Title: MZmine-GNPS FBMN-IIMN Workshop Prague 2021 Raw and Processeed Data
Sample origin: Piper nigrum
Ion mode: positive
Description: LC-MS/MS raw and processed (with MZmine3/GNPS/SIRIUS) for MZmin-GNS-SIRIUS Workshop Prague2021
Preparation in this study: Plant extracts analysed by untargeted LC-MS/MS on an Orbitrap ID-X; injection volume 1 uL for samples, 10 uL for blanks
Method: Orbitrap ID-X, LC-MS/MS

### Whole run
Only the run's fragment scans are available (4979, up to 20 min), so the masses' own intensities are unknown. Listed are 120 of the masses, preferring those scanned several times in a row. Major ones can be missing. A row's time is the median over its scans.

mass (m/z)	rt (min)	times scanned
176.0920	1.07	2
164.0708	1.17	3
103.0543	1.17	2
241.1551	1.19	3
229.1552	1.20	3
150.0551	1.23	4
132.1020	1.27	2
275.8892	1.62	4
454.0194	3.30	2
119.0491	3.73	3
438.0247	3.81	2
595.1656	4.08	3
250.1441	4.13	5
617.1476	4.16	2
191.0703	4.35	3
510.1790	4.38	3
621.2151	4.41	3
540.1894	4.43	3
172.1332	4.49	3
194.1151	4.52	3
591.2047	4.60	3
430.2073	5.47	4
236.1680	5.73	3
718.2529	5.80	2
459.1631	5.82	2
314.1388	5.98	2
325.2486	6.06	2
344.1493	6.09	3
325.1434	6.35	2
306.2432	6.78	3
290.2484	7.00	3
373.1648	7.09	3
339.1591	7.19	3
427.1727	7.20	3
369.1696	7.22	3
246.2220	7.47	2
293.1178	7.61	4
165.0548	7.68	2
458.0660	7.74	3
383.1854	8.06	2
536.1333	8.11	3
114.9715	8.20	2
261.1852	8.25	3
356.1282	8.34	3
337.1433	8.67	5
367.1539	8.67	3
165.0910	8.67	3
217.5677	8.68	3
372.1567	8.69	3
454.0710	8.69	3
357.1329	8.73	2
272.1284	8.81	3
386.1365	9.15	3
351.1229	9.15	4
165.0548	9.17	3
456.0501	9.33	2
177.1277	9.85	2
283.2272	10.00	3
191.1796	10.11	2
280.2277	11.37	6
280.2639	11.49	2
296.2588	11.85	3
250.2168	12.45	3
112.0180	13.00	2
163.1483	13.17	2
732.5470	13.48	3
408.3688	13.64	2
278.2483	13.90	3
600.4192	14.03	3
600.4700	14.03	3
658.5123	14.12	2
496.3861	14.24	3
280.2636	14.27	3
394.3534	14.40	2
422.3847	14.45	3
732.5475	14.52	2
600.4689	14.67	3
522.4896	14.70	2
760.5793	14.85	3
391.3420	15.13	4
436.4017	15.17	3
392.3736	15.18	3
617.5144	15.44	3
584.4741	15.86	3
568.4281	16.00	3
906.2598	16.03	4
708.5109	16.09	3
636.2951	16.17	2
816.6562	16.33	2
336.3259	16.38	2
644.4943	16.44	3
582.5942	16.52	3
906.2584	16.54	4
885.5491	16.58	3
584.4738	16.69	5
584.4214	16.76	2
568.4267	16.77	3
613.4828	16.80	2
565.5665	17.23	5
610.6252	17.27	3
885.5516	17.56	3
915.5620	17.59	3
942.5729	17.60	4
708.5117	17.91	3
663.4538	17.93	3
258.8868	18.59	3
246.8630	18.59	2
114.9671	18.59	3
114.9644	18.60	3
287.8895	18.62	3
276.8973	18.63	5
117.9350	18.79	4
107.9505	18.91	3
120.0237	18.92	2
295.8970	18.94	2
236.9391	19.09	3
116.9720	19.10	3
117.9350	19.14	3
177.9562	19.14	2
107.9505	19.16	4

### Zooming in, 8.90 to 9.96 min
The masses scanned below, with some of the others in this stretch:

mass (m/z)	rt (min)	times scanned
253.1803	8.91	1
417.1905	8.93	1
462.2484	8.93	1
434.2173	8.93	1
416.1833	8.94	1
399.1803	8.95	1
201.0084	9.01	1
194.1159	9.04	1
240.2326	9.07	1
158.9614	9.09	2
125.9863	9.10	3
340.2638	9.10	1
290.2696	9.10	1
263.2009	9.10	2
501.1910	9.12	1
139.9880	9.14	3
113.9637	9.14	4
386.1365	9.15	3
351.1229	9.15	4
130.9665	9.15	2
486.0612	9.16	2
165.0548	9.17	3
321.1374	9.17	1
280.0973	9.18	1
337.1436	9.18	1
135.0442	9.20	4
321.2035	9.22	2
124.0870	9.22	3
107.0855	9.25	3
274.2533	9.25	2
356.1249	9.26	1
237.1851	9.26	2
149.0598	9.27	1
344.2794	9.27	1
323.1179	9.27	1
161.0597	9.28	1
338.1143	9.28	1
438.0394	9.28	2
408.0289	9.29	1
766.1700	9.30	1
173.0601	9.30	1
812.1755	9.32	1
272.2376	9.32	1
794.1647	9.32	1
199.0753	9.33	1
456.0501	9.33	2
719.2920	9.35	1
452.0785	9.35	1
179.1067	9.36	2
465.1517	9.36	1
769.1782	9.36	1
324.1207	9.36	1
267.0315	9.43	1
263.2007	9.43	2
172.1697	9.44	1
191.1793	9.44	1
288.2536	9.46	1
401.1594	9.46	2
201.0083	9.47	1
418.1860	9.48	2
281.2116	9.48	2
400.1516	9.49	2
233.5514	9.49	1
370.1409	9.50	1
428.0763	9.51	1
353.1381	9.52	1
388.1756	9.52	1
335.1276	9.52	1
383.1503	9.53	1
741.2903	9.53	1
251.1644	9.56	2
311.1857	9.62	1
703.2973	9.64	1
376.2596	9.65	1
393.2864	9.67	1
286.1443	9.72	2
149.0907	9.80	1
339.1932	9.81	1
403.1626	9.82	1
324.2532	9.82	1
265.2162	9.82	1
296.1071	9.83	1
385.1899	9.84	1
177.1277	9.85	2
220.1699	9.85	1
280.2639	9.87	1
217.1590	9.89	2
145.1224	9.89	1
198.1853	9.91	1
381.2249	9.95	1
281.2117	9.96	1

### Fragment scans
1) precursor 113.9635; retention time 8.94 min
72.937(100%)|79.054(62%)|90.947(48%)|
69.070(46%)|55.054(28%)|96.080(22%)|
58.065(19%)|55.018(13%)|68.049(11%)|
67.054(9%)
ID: No annotation.

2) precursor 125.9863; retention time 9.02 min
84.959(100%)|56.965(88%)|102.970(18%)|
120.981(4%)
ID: Reads as calcium adduct ion (CaC3H4NO2+). Estimated probability 0.65.

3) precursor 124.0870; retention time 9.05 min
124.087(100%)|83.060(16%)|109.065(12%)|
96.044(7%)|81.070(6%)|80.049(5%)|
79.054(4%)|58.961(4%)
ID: Ion formula C6H10N3+; adduct and structure open.

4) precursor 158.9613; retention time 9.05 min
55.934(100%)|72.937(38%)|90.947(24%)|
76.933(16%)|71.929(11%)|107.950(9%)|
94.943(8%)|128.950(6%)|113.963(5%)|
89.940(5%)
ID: Reads as salt cluster ion. Estimated probability 0.80.

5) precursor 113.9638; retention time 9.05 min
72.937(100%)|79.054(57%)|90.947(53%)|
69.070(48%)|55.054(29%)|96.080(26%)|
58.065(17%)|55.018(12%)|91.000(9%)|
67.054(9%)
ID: No confident match or formula.

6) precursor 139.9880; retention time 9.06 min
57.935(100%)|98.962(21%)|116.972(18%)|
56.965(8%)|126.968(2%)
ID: Reads as inorganic or metal-containing ion. Estimated probability 0.80.

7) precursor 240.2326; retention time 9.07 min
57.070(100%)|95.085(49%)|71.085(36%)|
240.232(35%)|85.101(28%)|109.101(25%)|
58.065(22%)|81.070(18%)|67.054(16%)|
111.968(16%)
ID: Ion formula C15H30NO+; adduct and structure open. Estimated probability 1.00.
Annotated peaks: 57.070: C4H9+; 58.065: C3H8N+; 67.054: C5H7+; 71.085: C5H11+; 81.070: C6H9+; 85.101: C6H13+; 95.085: C7H11+; 109.101: C8H13+; 240.232: precursor

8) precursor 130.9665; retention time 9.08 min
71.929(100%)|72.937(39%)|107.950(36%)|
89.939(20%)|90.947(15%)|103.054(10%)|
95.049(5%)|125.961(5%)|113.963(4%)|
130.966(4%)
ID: Reads as inorganic or metal-containing ion. Estimated probability 0.80.

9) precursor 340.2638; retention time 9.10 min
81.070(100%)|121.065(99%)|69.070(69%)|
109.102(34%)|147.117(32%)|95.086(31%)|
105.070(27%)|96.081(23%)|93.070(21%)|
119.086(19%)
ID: Likely formula C23H33NO ([M+H]+, ion C23H34NO+). Estimated probability 0.95. Likely class: Prenol lipids.
Annotated peaks: 69.070: C5H9+; 81.070: C6H9+; 93.070: C7H9+; 95.086: C7H11+; 96.081: C6H10N+; 105.070: C8H9+; 109.102: C8H13+; 119.086: C9H11+; 121.065: C8H9O+; 147.117: C11H15+
Ranked candidates for C23H33NO [M+H]+: CC(C)=CCCC(C)=CCCC(C)=CC=NCCc1ccc(O)cc1 (in silico) (0.14); other (0.86)

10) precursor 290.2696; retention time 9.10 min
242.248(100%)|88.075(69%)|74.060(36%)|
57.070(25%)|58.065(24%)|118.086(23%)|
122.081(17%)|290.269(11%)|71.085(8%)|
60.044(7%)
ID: Ion formula C16H36NO3+; adduct and structure open. Estimated probability 0.99. Likely class: Organonitrogen compounds.
Annotated peaks: 57.070: C4H9+; 58.065: C3H8N+; 60.044: C2H6NO+; 71.085: C5H11+; 74.060: C3H8NO+; 88.075: C4H10NO+; 118.086: C5H12NO2+; 122.081: C4H12NO3+; 242.248: C15H32NO+ (loss of CH4O2); 290.269: precursor

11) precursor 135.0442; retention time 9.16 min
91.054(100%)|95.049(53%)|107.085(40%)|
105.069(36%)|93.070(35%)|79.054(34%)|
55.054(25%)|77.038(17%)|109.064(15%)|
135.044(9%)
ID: Ion formula C8H7O2+; adduct and structure open. Estimated probability 1.00.
Annotated peaks: 77.038: C6H5+ (loss of C2H2O2); 79.054: C6H7+ (loss of C2O2); 91.054: C7H7+ (loss of CO2); 135.044: precursor
Ranked candidates: 2-(hydroxymethyl)benzoic acid, O=C(O)c1ccccc1CO as [M+H-H2O]+ (0.06); Phthalide, O=C1OCc2ccccc21 as [M+H]+ (0.05); other (0.89)

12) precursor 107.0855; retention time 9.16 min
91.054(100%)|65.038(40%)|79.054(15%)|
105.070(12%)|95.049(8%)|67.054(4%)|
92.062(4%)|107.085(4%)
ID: Ion formula C8H11+; adduct and structure open. Estimated probability 1.00.
Annotated peaks: 65.038: C5H5+ (loss of C3H6); 67.054: C5H7+ (loss of C3H4); 79.054: C6H7+ (loss of C2H4); 91.054: C7H7+ (loss of CH4); 107.085: precursor

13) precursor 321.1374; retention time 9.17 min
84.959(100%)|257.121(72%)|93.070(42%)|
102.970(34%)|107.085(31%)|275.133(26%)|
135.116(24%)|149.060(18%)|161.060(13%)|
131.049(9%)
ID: Precursor loses CH2O2 + H2O to 257.121. Low-mass fragments fit 135.116 C10H15+, 107.085 C8H11+, 93.070 C7H9+.

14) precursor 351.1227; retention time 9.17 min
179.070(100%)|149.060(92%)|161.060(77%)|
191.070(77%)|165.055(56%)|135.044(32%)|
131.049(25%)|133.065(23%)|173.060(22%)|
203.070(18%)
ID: Ion formula C21H19O5+; adduct and structure open. Estimated probability 0.98.
Annotated peaks: 131.049: C9H7O+; 133.065: C9H9O+; 135.044: C8H7O2+; 149.060: C9H9O2+; 161.060: C10H9O2+; 165.055: C9H9O3+; 173.060: C11H9O2+; 179.070: C10H11O3+; 191.070: C11H11O3+; 203.070: C12H11O3+

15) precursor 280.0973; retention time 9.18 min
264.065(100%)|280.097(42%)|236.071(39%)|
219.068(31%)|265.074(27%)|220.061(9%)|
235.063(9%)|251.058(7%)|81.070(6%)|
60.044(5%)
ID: Likely formula C17H13NO3 ([M+H]+, ion C17H14NO3+). Estimated probability 0.93.
Annotated peaks: 60.044: C2H6NO+; 219.068: C15H9NO+•; 236.071: C15H10NO2+ (loss of C2H4O); 264.065: C16H10NO3+ (loss of CH4); 265.074: C16H11NO3+•; 280.097: precursor
Ranked candidates for C17H13NO3 [M+H]+: Aristolactam BII, COc1cc2c3c(cc4ccccc4c3c1OC)N=C2O (0.22); COc1cc2ccnc3c2c(c1OC)-c1cc(O)ccc1-3 (0.07); COc1cc2ccnc3c2c(c1OC)-c1c(O)cccc1-3 (0.04); other (0.67)

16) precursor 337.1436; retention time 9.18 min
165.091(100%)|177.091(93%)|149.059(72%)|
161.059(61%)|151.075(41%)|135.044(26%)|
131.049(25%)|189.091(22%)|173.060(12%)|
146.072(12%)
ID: Ion formula C21H21O4+; adduct and structure open. Estimated probability 0.97.
Annotated peaks: 131.049: C9H7O+; 135.044: C8H7O2+; 146.072: C10H10O+•; 149.059: C9H9O2+; 151.075: C9H11O2+; 161.059: C10H9O2+; 165.091: C10H13O2+; 173.060: C11H9O2+; 177.091: C11H13O2+; 189.091: C12H13O2+

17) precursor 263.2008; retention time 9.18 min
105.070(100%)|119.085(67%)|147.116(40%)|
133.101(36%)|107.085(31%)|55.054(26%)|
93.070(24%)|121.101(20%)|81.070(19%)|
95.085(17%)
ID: Ion formula C17H27O2+; adduct and structure open. Estimated probability 1.00. Likely class: Prenol lipids.
Annotated peaks: 55.054: C4H7+; 81.070: C6H9+; 93.070: C7H9+; 95.085: C7H11+; 105.070: C8H9+; 107.085: C8H11+; 119.085: C9H11+; 121.101: C9H13+; 133.101: C10H13+; 147.116: C11H15+

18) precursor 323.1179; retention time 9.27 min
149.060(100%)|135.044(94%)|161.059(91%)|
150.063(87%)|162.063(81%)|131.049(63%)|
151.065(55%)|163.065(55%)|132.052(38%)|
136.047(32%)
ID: Possibly a dimer of the ion at 162.063. Ranked ion formulas (unconfirmed): C14H19N4O3S+, score 0.12.

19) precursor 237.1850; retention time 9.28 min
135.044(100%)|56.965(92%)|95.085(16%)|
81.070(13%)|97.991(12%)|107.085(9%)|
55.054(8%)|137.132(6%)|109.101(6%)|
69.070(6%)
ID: Ion formula C15H25O2+; adduct and structure open. Some main peaks are unassigned, so the spectrum may be mixed.

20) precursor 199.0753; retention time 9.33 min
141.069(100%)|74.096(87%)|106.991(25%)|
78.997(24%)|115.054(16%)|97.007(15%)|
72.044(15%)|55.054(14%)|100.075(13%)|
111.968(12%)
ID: Best ion formula, uncertain: C13H11O2+. Another ion of the same compound would help confirm this. Some main peaks are unassigned, so the spectrum may be mixed.

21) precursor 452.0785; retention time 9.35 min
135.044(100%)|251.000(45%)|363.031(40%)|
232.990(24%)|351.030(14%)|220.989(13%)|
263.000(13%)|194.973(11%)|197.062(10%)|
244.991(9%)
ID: Ranked ion formulas (unconfirmed): C21H19NNaO7S+, score 0.09.

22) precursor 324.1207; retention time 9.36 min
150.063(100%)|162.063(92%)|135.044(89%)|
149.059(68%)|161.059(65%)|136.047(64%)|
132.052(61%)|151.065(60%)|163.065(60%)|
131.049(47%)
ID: No annotation.

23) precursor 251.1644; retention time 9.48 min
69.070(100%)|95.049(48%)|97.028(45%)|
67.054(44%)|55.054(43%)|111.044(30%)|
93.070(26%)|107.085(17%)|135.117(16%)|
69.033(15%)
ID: Likely formula C15H22O3 ([M+H]+, ion C15H23O3+). Estimated probability 0.90.
Annotated peaks: 55.054: C4H7+; 67.054: C5H7+; 69.033: C4H5O+; 69.070: C5H9+; 93.070: C7H9+; 95.049: C6H7O+; 97.028: C5H5O2+; 107.085: C8H11+; 111.044: C6H7O2+; 135.117: C10H15+

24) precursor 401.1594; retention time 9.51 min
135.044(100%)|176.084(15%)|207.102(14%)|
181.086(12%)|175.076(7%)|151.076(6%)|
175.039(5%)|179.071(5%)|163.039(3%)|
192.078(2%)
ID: Likely formula C22H24O7 ([M+H]+, ion C22H25O7+). Estimated probability 0.99. Likely class: Furanoid lignans.
Annotated peaks: 135.044: C8H7O2+; 151.076: C9H11O2+; 175.076: C11H11O2+; 176.084: C11H12O2+•; 179.071: C10H11O3+; 181.086: C10H13O3+
Ranked candidates for C22H24O7 [M+H]+: Isoyatein, COc1cc(CC2COC(=O)C2Cc2ccc3c(c2)OCO3)cc(OC)c1OC (0.45); COc1cc(C=C2C(Cc3ccc4c(c3)OCO4)COC2O)cc(OC)c1OC (0.07); other (0.48)

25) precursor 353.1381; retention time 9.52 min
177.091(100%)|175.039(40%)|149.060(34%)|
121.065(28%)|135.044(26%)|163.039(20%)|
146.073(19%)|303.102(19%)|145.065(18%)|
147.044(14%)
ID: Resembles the [M+H-H2O]+ spectrum of arctigenin (COc1cc(CC2C(=O)OCC2Cc2ccc(OC)c(OC)c2)ccc1O, m/z 355.1540); the precursor differs by -H2. That gives C21H21O5+.
Annotated peaks: 121.065: C8H9O+; 135.044: C8H7O2+; 145.065: C10H9O+; 146.073: C10H10O+•; 147.044: C9H7O2+; 149.060: C9H9O2+; 163.039: C9H7O3+; 175.039: C10H7O3+; 177.091: C11H13O2+; 303.102: C20H15O3+

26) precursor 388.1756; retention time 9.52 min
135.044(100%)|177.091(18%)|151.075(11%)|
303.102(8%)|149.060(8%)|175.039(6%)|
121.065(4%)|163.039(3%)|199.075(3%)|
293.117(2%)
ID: Tentatively Kusunokinin, COc1ccc(CC2COC(=O)C2Cc2ccc3c(c2)OCO3)cc1OC (C21H22O6, [M+NH4]+). Estimated probability 0.54. Likely class: Furanoid lignans.
Annotated peaks: 121.065: C8H9O+; 135.044: C8H7O2+; 149.060: C9H9O2+; 151.075: C9H11O2+; 175.039: C10H7O3+; 177.091: C11H13O2+; 303.102: C20H15O3+
Ranked candidates for C21H22O6 [M+NH4]+: Kusunokinin, COc1ccc(CC2COC(=O)C2Cc2ccc3c(c2)OCO3)cc1OC (0.54); other (0.46)

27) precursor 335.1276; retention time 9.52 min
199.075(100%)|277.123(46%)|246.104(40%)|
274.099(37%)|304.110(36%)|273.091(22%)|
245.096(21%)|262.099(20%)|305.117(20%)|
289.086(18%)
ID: Ion formula C21H19O4+; adduct and structure open. Estimated probability 1.00.
Annotated peaks: 199.075: C13H11O2+; 245.096: C18H13O+ (loss of C3H6O3); 246.104: C18H14O+•; 262.099: C18H14O2+•; 274.099: C19H14O2+•; 277.123: C19H17O2+ (loss of C2H2O2); 289.086: C19H13O3+ (loss of C2H6O); 304.110: C20H16O3+•; 305.117: C20H17O3+ (loss of CH2O)

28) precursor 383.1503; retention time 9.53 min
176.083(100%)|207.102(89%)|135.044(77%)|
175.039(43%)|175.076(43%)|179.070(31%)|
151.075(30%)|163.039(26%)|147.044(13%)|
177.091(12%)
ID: Ion formula C22H23O6+; adduct and structure open. Estimated probability 0.92.
Annotated peaks: 135.044: C8H7O2+; 147.044: C9H7O2+; 151.075: C9H11O2+; 163.039: C9H7O3+; 175.039: C10H7O3+; 175.076: C11H11O2+; 176.083: C11H12O2+•; 177.091: C11H13O2+; 179.070: C10H11O3+; 207.102: C12H15O3+
Ranked candidates for C22H24O7 [M+H-H2O]+: COc1ccc(C(OC)C2COC(=O)C2Cc2ccc3c(c2)OCO3)cc1OC (0.08); Isoyatein, COc1cc(CC2COC(=O)C2Cc2ccc3c(c2)OCO3)cc(OC)c1OC (0.07); other (0.85)

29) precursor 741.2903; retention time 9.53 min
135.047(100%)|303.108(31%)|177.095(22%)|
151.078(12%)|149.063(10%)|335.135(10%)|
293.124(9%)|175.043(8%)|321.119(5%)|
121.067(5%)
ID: Comes out with scan 26, and together they fit one molecule, C21H22O6, as [M+NH4]+ there and [2M+H]+ here. The ion is then C42H45O12+.

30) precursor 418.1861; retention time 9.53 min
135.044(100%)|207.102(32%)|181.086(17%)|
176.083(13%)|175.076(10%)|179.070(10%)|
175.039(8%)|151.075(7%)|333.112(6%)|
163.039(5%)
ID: Tentatively Isoyatein, COc1cc(CC2COC(=O)C2Cc2ccc3c(c2)OCO3)cc(OC)c1OC (C22H24O7, [M+NH4]+). Estimated probability 0.68. Likely class: Furanoid lignans.
Annotated peaks: 135.044: C8H7O2+; 151.075: C9H11O2+; 163.039: C9H7O3+; 175.039: C10H7O3+; 175.076: C11H11O2+; 176.083: C11H12O2+•; 179.070: C10H11O3+; 181.086: C10H13O3+; 207.102: C12H15O3+; 333.112: C21H17O4+
Ranked candidates for C22H24O7 [M+NH4]+: Isoyatein, COc1cc(CC2COC(=O)C2Cc2ccc3c(c2)OCO3)cc(OC)c1OC (0.68); other (0.32)

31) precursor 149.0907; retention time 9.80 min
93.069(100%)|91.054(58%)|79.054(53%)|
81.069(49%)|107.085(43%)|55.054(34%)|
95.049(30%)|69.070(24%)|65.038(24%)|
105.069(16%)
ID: Low-mass fragments fit 81.069 C6H9+.

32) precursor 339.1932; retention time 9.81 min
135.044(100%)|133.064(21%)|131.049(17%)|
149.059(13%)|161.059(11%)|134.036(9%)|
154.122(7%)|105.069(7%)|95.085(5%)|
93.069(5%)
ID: Ranked ion formulas (unconfirmed): C15H32O6P+, score 0.69; C20H28NaO3+, score 0.30. Top candidate: [M+H]+ of C15H31O6P. If C15H32O6P+: fragment formulas: 161.059 C10H9O2+, 149.059 C9H9O2+, 135.044 C8H7O2+, 133.064 C9H9O+, 131.049 C9H7O+, 105.069 C8H9+, 95.085 C7H11+, 93.069 C7H9+.

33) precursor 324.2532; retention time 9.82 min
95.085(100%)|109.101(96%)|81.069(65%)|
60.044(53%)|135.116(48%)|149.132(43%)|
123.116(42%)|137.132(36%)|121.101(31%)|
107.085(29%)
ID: Ion formula C19H34NO3+; adduct and structure open. Estimated probability 0.98.
Annotated peaks: 60.044: C2H6NO+; 81.069: C6H9+; 95.085: C7H11+; 107.085: C8H11+; 109.101: C8H13+; 121.101: C9H13+; 123.116: C9H15+; 135.116: C10H15+; 137.132: C10H17+; 149.132: C11H17+

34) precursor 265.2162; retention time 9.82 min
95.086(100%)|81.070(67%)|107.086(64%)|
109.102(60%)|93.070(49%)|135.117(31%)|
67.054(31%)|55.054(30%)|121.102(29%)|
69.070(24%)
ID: Ion formula C17H29O2+; adduct and structure open. Estimated probability 1.00.
Annotated peaks: 55.054: C4H7+; 67.054: C5H7+; 69.070: C5H9+; 81.070: C6H9+; 93.070: C7H9+; 95.086: C7H11+; 107.086: C8H11+; 109.102: C8H13+; 121.102: C9H13+

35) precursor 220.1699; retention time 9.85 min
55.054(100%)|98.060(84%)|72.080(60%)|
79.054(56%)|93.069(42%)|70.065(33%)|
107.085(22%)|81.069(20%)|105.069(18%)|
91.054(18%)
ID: Ion formula C14H22NO+; adduct and structure open. Estimated probability 1.00. Likely class: Pyrrolidines.
Annotated peaks: 55.054: C4H7+; 70.065: C4H8N+; 72.080: C4H10N+; 79.054: C6H7+; 81.069: C6H9+; 91.054: C7H7+; 93.069: C7H9+; 98.060: C5H8NO+; 105.069: C8H9+; 107.085: C8H11+

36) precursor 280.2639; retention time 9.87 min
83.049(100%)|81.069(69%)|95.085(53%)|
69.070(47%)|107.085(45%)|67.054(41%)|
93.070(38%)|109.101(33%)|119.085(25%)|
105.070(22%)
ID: Probably FA 18:2 amide, C18H33NO, as [M+H]+. Estimated probability 0.82.
Annotated peaks: 67.054: C5H7+; 69.070: C5H9+; 81.069: C6H9+; 83.049: C5H7O+; 93.070: C7H9+; 95.085: C7H11+; 105.070: C8H9+; 107.085: C8H11+; 109.101: C8H13+; 119.085: C9H11+

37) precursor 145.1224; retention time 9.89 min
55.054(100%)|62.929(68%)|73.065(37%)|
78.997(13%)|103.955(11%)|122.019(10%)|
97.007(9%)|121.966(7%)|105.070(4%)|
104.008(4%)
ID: Ion formula C8H17O2+; adduct and structure open. Estimated probability 0.94.
Annotated peaks: 55.054: C4H7+ (loss of C4H10O2); 73.065: C4H9O+ (loss of C4H8O)

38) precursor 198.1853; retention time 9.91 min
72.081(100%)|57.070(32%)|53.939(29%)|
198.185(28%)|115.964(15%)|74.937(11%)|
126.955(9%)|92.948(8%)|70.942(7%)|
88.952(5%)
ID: Likely formula C12H23NO ([M+H]+, ion C12H24NO+). Estimated probability 0.99. Likely class: Pyrrolidines.
Annotated peaks: 57.070: C4H9+; 72.081: C4H10N+; 198.185: precursor
Ranked candidates for C12H23NO [M+H]+: 1-pyrrolidin-1-yloctan-1-one, CCCCCCCC(=O)N1CCCC1 (0.45); other (0.55)

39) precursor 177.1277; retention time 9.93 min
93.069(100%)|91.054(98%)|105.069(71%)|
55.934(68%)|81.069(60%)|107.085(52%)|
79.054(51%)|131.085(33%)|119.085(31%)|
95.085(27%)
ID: Ion formula C12H17O+; adduct and structure open. Estimated probability 1.00.
Annotated peaks: 79.054: C6H7+ (loss of C6H10O); 81.069: C6H9+ (loss of C6H8O); 91.054: C7H7+ (loss of C5H10O); 93.069: C7H9+ (loss of C5H8O); 95.085: C7H11+ (loss of C5H6O); 105.069: C8H9+ (loss of C4H8O); 107.085: C8H11+ (loss of C4H6O); 119.085: C9H11+ (loss of C3H6O); 131.085: C10H11+ (loss of C2H6O)

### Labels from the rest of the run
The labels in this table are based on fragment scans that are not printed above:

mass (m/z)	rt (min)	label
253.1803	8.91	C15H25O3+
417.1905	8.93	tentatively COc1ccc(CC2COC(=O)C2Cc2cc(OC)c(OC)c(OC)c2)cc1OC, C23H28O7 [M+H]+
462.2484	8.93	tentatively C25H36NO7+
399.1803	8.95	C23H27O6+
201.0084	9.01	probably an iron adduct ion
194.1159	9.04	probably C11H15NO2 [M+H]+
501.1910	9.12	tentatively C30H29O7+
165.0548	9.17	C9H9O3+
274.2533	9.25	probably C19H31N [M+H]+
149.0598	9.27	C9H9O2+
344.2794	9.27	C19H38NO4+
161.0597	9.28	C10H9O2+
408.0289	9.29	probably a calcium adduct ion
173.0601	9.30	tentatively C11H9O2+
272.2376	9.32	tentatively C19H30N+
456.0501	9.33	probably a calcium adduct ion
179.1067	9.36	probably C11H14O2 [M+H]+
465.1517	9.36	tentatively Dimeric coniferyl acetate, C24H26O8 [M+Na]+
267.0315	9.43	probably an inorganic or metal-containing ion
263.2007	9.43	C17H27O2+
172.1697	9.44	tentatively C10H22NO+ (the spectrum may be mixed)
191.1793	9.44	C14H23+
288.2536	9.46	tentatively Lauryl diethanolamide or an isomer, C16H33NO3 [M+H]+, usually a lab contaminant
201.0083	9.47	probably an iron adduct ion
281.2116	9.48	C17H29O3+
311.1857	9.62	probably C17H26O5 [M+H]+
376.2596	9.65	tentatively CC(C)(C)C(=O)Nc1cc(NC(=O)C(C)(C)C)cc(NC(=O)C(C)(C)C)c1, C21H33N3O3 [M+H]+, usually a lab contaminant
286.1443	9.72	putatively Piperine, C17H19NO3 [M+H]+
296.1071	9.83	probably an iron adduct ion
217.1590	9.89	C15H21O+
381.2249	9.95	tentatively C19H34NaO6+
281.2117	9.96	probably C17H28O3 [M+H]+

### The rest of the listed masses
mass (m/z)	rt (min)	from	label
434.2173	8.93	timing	probably [M+NH4]+ of the molecule that gives 417.1905 (C23H28O7)
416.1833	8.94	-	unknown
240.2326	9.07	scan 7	C15H30NO+
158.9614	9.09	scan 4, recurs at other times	probably a salt cluster ion (perhaps background, or a peak's tail)
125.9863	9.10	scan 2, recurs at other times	probably a calcium adduct ion (perhaps background, or a peak's tail)
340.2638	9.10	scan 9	probably C23H33NO [M+H]+
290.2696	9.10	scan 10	C16H36NO3+
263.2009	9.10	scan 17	C17H27O2+
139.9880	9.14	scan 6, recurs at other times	probably an inorganic or metal-containing ion (perhaps background, or a peak's tail)
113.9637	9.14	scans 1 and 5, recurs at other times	unknown (perhaps background, or a peak's tail)
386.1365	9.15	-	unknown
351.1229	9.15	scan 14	C21H19O5+
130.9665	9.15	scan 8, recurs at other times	probably an inorganic or metal-containing ion (perhaps background, or a peak's tail)
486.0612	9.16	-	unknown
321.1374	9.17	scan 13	unknown
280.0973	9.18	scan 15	probably C17H13NO3 [M+H]+
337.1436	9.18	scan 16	C21H21O4+
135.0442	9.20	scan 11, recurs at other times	C8H7O2+ (perhaps background, or a peak's tail)
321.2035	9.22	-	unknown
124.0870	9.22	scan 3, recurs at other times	probably C6H10N3+ (perhaps background, or a peak's tail)
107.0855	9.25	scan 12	C8H11+
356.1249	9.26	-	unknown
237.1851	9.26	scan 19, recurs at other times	probably C15H25O2+ (the spectrum may be mixed) (perhaps background, or a peak's tail)
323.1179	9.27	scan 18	unknown
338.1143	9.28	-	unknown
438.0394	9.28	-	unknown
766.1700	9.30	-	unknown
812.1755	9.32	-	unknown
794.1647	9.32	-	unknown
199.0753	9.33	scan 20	tentatively C13H11O2+ (the spectrum may be mixed)
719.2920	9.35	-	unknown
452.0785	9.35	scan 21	unknown
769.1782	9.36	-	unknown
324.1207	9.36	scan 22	unknown
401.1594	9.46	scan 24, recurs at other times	probably C22H24O7 [M+H]+ (perhaps background, or a peak's tail)
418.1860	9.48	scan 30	tentatively Isoyatein, C22H24O7 [M+NH4]+
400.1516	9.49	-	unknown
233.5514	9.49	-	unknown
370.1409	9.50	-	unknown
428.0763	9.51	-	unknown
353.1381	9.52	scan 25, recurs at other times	C21H21O5+ (perhaps background, or a peak's tail)
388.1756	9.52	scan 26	tentatively Kusunokinin, C21H22O6 [M+NH4]+
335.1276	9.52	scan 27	C21H19O4+
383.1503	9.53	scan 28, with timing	probably [M+H-H2O]+ of the molecule that gives 418.1860 (tentatively Isoyatein)
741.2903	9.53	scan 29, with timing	probably [2M+H]+ of the molecule that gives 388.1756 (tentatively Kusunokinin)
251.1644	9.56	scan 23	probably C15H22O3 [M+H]+
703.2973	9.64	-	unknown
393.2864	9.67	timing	probably [M+NH4]+ of the molecule that gives 376.2596 (C21H33N3O3), usually a lab contaminant
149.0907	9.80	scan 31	unknown
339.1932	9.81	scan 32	unknown
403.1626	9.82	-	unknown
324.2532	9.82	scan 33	C19H34NO3+
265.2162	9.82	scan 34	C17H29O2+
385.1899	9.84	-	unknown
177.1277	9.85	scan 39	C12H17O+
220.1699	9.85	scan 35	C14H22NO+
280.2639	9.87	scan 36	likely FA 18:2 amide, C18H33NO [M+H]+
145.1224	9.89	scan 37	C8H17O2+
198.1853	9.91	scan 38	probably C12H23NO [M+H]+

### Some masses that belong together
- At 8.93 min, 2 masses probably come from one molecule, tentatively COc1ccc(CC2COC(=O)C2Cc2cc(OC)c(OC)c(OC)c2)cc1OC (C23H28O7): 417.1905 [M+H]+ and 434.2173 [M+NH4]+.
- At 9.48 min, 2 masses probably come from one molecule, tentatively Isoyatein (C22H24O7): 418.1860 [M+NH4]+ and 383.1503 [M+H-H2O]+.
- At 9.52 min, 2 masses probably come from one molecule, tentatively Kusunokinin (C21H22O6): 388.1756 [M+NH4]+ and 741.2903 [2M+H]+.
- At 9.65 min, 2 masses probably come from one molecule, tentatively CC(C)(C)C(=O)Nc1cc(NC(=O)C(C)(C)C)cc(NC(=O)C(C)(C)C)c1 (C21H33N3O3), usually a lab contaminant: 376.2596 [M+H]+ and 393.2864 [M+NH4]+.